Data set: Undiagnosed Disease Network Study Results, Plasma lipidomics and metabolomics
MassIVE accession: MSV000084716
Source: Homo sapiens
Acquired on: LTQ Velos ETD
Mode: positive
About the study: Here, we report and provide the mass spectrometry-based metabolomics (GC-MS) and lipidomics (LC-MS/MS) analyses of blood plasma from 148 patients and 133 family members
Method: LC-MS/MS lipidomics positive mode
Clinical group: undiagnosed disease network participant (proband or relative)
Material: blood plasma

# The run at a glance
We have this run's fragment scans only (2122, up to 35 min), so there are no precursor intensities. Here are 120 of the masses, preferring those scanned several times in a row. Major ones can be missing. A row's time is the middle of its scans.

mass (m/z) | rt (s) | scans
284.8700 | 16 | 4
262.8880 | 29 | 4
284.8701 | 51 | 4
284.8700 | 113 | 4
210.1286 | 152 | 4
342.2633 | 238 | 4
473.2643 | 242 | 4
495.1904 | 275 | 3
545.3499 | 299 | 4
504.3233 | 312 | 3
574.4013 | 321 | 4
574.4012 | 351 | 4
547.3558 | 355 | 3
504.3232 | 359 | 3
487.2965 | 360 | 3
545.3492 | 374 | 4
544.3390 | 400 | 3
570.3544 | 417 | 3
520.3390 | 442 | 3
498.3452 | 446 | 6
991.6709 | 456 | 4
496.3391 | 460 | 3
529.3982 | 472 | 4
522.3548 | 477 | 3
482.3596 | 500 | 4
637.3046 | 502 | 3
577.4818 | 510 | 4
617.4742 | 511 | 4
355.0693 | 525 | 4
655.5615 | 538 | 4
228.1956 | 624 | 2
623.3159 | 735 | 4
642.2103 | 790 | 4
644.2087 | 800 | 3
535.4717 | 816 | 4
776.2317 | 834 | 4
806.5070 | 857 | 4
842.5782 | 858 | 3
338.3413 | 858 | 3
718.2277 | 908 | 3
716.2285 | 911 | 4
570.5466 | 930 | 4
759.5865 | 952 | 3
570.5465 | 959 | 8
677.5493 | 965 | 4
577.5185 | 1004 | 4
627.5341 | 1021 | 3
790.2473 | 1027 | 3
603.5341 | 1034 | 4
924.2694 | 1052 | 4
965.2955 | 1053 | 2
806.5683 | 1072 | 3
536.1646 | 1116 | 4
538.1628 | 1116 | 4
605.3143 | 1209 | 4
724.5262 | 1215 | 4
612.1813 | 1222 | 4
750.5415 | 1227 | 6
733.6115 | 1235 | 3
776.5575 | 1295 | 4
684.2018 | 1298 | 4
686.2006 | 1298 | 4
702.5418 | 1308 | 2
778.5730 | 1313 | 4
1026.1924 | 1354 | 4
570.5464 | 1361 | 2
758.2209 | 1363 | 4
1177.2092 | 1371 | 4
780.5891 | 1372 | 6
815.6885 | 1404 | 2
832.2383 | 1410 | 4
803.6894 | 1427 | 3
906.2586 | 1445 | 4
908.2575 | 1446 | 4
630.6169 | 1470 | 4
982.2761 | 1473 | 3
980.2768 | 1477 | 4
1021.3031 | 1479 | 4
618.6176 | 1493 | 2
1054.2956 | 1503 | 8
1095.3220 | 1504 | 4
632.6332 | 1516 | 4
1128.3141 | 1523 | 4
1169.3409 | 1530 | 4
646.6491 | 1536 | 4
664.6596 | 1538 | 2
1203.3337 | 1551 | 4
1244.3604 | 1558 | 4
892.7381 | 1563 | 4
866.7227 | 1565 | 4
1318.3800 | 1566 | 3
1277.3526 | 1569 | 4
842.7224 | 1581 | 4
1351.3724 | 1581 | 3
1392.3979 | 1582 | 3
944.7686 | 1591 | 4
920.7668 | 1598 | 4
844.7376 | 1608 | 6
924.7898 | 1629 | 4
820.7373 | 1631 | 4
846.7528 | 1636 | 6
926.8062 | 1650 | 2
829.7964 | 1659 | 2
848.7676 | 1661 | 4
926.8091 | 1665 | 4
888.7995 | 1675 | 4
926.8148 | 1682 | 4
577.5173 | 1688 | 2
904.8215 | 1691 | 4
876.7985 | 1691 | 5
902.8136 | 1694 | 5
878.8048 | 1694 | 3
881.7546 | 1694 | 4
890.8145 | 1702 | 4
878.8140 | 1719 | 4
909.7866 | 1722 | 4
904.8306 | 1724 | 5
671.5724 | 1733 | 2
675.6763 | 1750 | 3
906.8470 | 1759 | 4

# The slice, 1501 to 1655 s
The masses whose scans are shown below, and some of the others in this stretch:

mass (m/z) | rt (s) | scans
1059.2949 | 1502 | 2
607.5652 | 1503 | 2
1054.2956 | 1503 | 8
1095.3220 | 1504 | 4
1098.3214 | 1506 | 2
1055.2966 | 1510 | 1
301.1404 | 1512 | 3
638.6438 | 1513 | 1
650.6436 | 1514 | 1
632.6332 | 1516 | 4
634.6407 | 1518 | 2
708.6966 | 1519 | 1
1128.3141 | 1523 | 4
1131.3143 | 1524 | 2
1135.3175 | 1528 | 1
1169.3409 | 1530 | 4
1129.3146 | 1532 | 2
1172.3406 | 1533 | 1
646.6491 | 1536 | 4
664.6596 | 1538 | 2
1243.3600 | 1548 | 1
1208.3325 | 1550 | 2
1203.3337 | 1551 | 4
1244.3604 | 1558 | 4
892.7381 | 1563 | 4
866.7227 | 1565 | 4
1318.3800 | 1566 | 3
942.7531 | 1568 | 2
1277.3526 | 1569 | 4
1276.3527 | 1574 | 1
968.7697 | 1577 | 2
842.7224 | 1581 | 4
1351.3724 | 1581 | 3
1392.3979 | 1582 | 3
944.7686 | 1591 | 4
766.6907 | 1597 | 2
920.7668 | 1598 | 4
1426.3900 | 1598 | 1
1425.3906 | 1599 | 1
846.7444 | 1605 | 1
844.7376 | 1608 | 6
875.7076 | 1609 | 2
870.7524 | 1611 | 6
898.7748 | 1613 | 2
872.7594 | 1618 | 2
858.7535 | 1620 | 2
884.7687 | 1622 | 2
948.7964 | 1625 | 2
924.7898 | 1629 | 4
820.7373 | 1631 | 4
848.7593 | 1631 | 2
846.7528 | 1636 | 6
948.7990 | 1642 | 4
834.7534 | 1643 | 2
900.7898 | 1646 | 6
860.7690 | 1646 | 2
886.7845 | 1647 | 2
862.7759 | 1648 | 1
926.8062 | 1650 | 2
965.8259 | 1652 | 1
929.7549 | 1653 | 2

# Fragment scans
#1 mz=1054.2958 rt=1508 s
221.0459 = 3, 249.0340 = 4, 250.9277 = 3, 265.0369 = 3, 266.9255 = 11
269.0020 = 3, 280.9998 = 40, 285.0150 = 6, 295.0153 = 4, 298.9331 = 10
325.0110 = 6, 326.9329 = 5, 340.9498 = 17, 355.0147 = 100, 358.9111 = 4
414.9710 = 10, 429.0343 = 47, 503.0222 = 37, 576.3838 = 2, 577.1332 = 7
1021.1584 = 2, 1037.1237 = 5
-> Reads as siloxane background ion. A better scan would help confirm this. (p = 0.93)

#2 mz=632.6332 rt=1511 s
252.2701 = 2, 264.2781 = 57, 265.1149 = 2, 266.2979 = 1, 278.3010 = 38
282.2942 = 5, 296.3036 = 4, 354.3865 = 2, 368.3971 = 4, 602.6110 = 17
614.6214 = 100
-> Best ion formula, uncertain: C42H82NO2+. A better scan would help confirm this. Much of the strong signal is not assigned to this ion.

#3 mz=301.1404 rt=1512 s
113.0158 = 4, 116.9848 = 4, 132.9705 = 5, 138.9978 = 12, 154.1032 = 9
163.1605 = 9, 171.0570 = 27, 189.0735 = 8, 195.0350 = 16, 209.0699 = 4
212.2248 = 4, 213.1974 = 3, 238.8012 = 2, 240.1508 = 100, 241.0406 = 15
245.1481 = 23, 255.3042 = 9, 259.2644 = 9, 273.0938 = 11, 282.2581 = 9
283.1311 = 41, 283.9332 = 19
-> Mass differences fit H2O to 283.1311. Best ion formula, uncertain: C16H22NaO4+. A better scan would help confirm this.

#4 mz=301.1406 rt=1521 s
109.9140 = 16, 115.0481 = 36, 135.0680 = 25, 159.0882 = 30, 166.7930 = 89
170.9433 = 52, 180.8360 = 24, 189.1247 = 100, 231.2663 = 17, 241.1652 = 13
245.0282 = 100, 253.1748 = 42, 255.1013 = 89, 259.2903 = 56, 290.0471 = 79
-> Best ion formula, uncertain: C16H22NaO4+. A better scan would help confirm this.

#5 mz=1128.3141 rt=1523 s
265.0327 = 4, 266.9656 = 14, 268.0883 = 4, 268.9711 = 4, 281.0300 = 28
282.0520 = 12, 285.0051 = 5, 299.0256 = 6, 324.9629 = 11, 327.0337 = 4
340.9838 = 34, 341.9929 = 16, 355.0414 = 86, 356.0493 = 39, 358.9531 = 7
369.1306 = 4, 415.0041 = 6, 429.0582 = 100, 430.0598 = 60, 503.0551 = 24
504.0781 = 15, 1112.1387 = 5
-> Reads as siloxane background ion. A better scan would help confirm this. (p = 0.93)

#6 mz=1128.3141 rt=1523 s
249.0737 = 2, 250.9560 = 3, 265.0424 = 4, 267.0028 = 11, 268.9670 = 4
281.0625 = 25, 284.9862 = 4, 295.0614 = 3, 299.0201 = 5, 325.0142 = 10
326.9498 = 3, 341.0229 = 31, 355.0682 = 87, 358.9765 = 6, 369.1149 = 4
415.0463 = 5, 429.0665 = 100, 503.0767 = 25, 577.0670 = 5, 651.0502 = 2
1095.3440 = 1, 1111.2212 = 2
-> Reads as siloxane background ion. A better scan would help confirm this. (p = 0.93)

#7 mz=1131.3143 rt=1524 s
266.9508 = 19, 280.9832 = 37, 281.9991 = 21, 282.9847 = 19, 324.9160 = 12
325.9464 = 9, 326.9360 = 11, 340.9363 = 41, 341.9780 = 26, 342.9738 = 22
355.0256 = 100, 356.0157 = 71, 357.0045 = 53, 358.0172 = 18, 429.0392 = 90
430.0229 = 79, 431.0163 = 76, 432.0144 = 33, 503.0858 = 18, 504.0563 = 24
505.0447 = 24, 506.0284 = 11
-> Reads as siloxane background ion. A better scan would help confirm this. (p = 0.93)

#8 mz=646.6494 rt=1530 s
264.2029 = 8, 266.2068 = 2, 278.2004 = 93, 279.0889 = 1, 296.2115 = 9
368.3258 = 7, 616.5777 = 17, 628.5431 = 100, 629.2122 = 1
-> Composition C43H84NO2+; not identified further. A better scan would help confirm this. Much of the strong signal is not assigned to this ion.

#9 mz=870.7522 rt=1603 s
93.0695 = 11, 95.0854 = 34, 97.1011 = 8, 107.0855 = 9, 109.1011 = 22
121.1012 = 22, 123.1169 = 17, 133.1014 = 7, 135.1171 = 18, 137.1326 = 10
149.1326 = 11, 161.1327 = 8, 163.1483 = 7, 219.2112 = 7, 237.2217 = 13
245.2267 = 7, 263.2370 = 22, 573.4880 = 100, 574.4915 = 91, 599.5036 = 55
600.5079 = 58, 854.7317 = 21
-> [M+NH4]+ of TG 52:5, C55H96O6 (rule-based lipid annotation).

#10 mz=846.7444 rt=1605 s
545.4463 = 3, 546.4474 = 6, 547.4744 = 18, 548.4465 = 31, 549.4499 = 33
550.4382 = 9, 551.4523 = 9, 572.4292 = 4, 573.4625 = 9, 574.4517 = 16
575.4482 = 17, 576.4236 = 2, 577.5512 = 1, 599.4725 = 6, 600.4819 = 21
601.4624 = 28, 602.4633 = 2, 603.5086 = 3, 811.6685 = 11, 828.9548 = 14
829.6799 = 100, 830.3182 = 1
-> Best ion formula, uncertain: C53H98NO6+. What was isolated is the M+2 isotope of that ion.

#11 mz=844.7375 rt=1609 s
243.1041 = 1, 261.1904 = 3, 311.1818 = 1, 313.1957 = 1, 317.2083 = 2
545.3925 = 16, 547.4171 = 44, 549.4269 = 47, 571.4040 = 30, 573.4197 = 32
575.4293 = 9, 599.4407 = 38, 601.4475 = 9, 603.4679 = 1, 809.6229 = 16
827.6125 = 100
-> Best ion formula, uncertain: C53H98NO6+. Much of the strong signal is not assigned to this ion.

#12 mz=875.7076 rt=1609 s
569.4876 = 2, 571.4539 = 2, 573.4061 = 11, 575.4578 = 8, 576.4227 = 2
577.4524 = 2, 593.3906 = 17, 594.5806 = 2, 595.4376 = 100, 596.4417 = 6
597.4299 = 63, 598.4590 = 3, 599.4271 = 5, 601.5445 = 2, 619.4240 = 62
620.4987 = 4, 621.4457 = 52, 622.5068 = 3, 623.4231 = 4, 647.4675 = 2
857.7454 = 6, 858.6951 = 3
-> Elutes with scan 9, and the two masses fit one molecule, C55H96O6, as [M+NH4]+ there and [M+Na]+ here. The ion is then C55H96NaO6+.

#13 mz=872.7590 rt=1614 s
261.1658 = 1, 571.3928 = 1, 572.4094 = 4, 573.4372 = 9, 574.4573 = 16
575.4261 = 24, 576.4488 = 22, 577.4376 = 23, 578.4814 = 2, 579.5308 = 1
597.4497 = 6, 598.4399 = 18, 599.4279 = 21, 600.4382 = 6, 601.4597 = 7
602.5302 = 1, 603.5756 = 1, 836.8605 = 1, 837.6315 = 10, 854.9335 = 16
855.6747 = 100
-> Best ion formula, uncertain: C55H100NO6+. What was isolated is the M+2 isotope of that ion.

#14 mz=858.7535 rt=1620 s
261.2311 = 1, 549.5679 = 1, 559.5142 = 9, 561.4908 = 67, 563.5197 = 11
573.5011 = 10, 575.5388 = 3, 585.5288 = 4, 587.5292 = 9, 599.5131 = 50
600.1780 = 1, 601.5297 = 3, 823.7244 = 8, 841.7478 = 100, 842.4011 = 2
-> Composition C54H100NO6+; not identified further. A better scan would help confirm this.

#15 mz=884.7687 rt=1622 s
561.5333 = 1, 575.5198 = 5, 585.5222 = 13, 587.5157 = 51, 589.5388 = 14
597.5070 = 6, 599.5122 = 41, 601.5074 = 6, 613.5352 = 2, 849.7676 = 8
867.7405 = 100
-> Composition C56H102NO6+; not identified further. (p = 0.98) Class: Glycerolipids.

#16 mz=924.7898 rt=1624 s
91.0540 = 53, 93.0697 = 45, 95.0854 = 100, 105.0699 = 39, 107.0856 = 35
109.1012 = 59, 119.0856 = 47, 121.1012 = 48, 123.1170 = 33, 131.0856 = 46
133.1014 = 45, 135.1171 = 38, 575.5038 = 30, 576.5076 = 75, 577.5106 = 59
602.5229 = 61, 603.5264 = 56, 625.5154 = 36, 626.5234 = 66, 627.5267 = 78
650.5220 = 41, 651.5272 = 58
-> Best ion formula, uncertain: C59H104NO6+.

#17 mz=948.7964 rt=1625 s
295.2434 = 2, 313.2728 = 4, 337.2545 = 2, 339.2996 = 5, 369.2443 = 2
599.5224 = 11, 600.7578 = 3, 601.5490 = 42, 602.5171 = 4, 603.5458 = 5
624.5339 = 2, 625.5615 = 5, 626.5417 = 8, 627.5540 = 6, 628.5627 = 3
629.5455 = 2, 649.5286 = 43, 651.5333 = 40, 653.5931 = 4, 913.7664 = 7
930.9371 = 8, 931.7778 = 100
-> Composition C61H106NO6+; not identified further. A better scan would help confirm this. (p = 0.93)

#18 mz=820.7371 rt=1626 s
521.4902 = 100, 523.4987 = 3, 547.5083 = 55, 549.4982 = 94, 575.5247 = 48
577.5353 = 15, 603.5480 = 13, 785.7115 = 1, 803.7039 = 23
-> Best ion formula, uncertain: C51H98NO6+.

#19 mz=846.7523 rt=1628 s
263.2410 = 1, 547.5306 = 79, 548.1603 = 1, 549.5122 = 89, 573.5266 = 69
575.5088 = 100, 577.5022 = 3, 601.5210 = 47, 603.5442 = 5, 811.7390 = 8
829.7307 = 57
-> Composition C53H100NO6+; not identified further. (p = 0.92) Class: Glycerolipids. A better scan would help confirm this.

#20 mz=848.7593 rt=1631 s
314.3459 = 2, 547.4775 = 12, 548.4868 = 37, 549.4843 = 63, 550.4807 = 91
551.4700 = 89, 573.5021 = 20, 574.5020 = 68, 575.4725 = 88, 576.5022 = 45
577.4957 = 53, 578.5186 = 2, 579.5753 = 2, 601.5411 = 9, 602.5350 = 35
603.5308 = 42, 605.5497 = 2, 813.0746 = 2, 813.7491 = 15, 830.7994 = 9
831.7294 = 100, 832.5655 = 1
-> Best ion formula, uncertain: C53H100NO6+. What was isolated is the M+2 isotope of that ion.

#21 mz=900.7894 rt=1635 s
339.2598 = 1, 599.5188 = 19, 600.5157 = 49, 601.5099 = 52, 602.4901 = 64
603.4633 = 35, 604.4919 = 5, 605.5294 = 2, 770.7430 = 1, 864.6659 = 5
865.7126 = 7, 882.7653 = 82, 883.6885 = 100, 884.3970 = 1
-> Best ion formula, uncertain: C57H104NO6+. What was isolated is the M+2 isotope of that ion.

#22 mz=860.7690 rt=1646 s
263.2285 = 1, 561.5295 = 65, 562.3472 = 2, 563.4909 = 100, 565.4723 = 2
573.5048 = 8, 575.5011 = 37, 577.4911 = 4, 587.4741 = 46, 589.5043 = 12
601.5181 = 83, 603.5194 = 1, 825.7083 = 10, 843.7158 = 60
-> Composition C54H102NO6+; not identified further.

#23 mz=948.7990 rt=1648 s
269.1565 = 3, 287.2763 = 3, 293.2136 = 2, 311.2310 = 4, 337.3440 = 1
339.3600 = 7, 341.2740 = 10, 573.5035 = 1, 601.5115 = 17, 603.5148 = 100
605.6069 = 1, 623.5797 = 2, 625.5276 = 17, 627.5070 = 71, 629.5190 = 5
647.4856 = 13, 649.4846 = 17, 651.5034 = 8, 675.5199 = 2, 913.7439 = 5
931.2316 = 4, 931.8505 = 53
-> Best ion formula, uncertain: C61H106NO6+.

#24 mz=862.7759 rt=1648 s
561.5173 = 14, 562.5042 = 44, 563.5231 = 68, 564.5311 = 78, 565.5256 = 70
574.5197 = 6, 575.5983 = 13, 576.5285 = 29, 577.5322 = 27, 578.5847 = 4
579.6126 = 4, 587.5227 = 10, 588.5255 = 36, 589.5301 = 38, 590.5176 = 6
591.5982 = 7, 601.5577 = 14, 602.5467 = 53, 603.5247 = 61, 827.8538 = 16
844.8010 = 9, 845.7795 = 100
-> Best ion formula, uncertain: C54H102NO6+. What was isolated is the M+2 isotope of that ion.

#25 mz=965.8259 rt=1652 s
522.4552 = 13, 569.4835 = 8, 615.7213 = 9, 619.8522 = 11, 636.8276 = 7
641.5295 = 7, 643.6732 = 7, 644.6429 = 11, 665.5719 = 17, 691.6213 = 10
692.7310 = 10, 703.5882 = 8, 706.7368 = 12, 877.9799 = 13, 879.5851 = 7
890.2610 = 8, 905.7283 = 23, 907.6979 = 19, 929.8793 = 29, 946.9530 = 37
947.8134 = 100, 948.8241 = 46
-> Best ion formula, uncertain: C61H109N2O6+. This ion alone may not settle the call.

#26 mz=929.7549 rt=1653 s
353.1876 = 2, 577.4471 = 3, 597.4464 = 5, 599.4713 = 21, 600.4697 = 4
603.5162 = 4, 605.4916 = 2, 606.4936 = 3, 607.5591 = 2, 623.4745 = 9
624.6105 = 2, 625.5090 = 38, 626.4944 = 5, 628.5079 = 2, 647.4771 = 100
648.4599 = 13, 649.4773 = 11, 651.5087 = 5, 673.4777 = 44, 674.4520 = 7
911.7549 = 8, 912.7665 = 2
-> Composition C59H102NaO6+; not identified further. A better scan would help confirm this.

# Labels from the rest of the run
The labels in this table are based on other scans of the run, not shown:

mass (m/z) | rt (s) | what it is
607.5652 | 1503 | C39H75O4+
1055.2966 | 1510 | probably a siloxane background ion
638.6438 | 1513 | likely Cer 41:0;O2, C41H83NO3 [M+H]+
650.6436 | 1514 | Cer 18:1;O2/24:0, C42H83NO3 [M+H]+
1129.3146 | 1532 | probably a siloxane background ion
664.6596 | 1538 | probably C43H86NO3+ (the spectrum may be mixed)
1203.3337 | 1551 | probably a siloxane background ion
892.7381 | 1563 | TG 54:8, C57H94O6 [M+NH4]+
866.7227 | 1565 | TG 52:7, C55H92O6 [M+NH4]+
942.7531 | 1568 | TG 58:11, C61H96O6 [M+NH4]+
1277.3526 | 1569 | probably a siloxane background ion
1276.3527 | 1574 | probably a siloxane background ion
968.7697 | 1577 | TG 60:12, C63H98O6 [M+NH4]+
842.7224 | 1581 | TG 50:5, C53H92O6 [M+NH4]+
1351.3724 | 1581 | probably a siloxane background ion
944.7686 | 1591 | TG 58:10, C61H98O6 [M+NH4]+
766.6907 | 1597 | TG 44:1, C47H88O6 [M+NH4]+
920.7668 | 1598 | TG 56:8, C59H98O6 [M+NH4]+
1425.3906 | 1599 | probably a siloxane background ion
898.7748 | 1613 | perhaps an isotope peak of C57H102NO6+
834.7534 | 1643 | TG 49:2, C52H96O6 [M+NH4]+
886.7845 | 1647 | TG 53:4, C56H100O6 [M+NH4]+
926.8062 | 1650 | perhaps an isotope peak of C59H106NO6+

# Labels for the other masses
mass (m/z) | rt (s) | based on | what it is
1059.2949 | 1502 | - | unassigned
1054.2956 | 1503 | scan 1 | probably a siloxane background ion
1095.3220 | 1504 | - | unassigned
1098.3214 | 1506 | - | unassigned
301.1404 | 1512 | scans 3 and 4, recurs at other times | tentatively C16H22NaO4+ (perhaps background, or a peak's tail)
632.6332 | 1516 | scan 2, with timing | probably [M+H-H2O]+ of the molecule that gives 650.6436 (Cer 18:1;O2/24:0)
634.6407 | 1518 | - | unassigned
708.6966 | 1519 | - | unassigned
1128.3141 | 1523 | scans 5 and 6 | probably a siloxane background ion
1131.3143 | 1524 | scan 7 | probably a siloxane background ion
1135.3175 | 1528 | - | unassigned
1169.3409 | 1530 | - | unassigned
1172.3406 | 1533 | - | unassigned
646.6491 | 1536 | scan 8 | probably C43H84NO2+ (the spectrum may be mixed)
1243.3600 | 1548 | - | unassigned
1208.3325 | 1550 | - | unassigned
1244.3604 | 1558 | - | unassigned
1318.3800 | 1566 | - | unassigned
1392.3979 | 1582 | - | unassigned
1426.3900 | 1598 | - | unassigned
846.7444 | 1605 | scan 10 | perhaps an isotope peak of C53H98NO6+
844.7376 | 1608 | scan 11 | tentatively C53H98NO6+ (the spectrum may be mixed)
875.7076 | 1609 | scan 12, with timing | probably [M+Na]+ of the molecule that gives 870.7524 (TG 52:5)
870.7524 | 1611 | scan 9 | TG 52:5, C55H96O6 [M+NH4]+
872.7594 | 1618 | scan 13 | perhaps an isotope peak of C55H100NO6+
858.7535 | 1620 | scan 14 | probably C54H100NO6+
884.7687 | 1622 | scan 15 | C56H102NO6+
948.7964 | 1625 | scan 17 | probably C61H106NO6+
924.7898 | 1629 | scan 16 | perhaps an isotope peak of C59H104NO6+
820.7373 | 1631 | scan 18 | tentatively C51H98NO6+
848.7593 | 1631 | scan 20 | perhaps an isotope peak of C53H100NO6+
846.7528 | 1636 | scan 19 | probably C53H100NO6+
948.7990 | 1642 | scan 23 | tentatively C61H106NO6+
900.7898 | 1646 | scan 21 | perhaps an isotope peak of C57H104NO6+
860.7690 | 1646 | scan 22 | probably C54H102NO6+
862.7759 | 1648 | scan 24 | perhaps an isotope peak of C54H102NO6+
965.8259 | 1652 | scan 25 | tentatively C61H109N2O6+
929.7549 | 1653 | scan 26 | probably C59H102NaO6+

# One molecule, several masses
- At 1514 s, 2 masses probably come from one molecule, Cer 18:1;O2/24:0 (C42H83NO3): 650.6436 [M+H]+ and 632.6332 [M+H-H2O]+.
- At 1611 s, 2 masses probably come from one molecule, TG 52:5 (C55H96O6): 870.7524 [M+NH4]+ and 875.7076 [M+Na]+.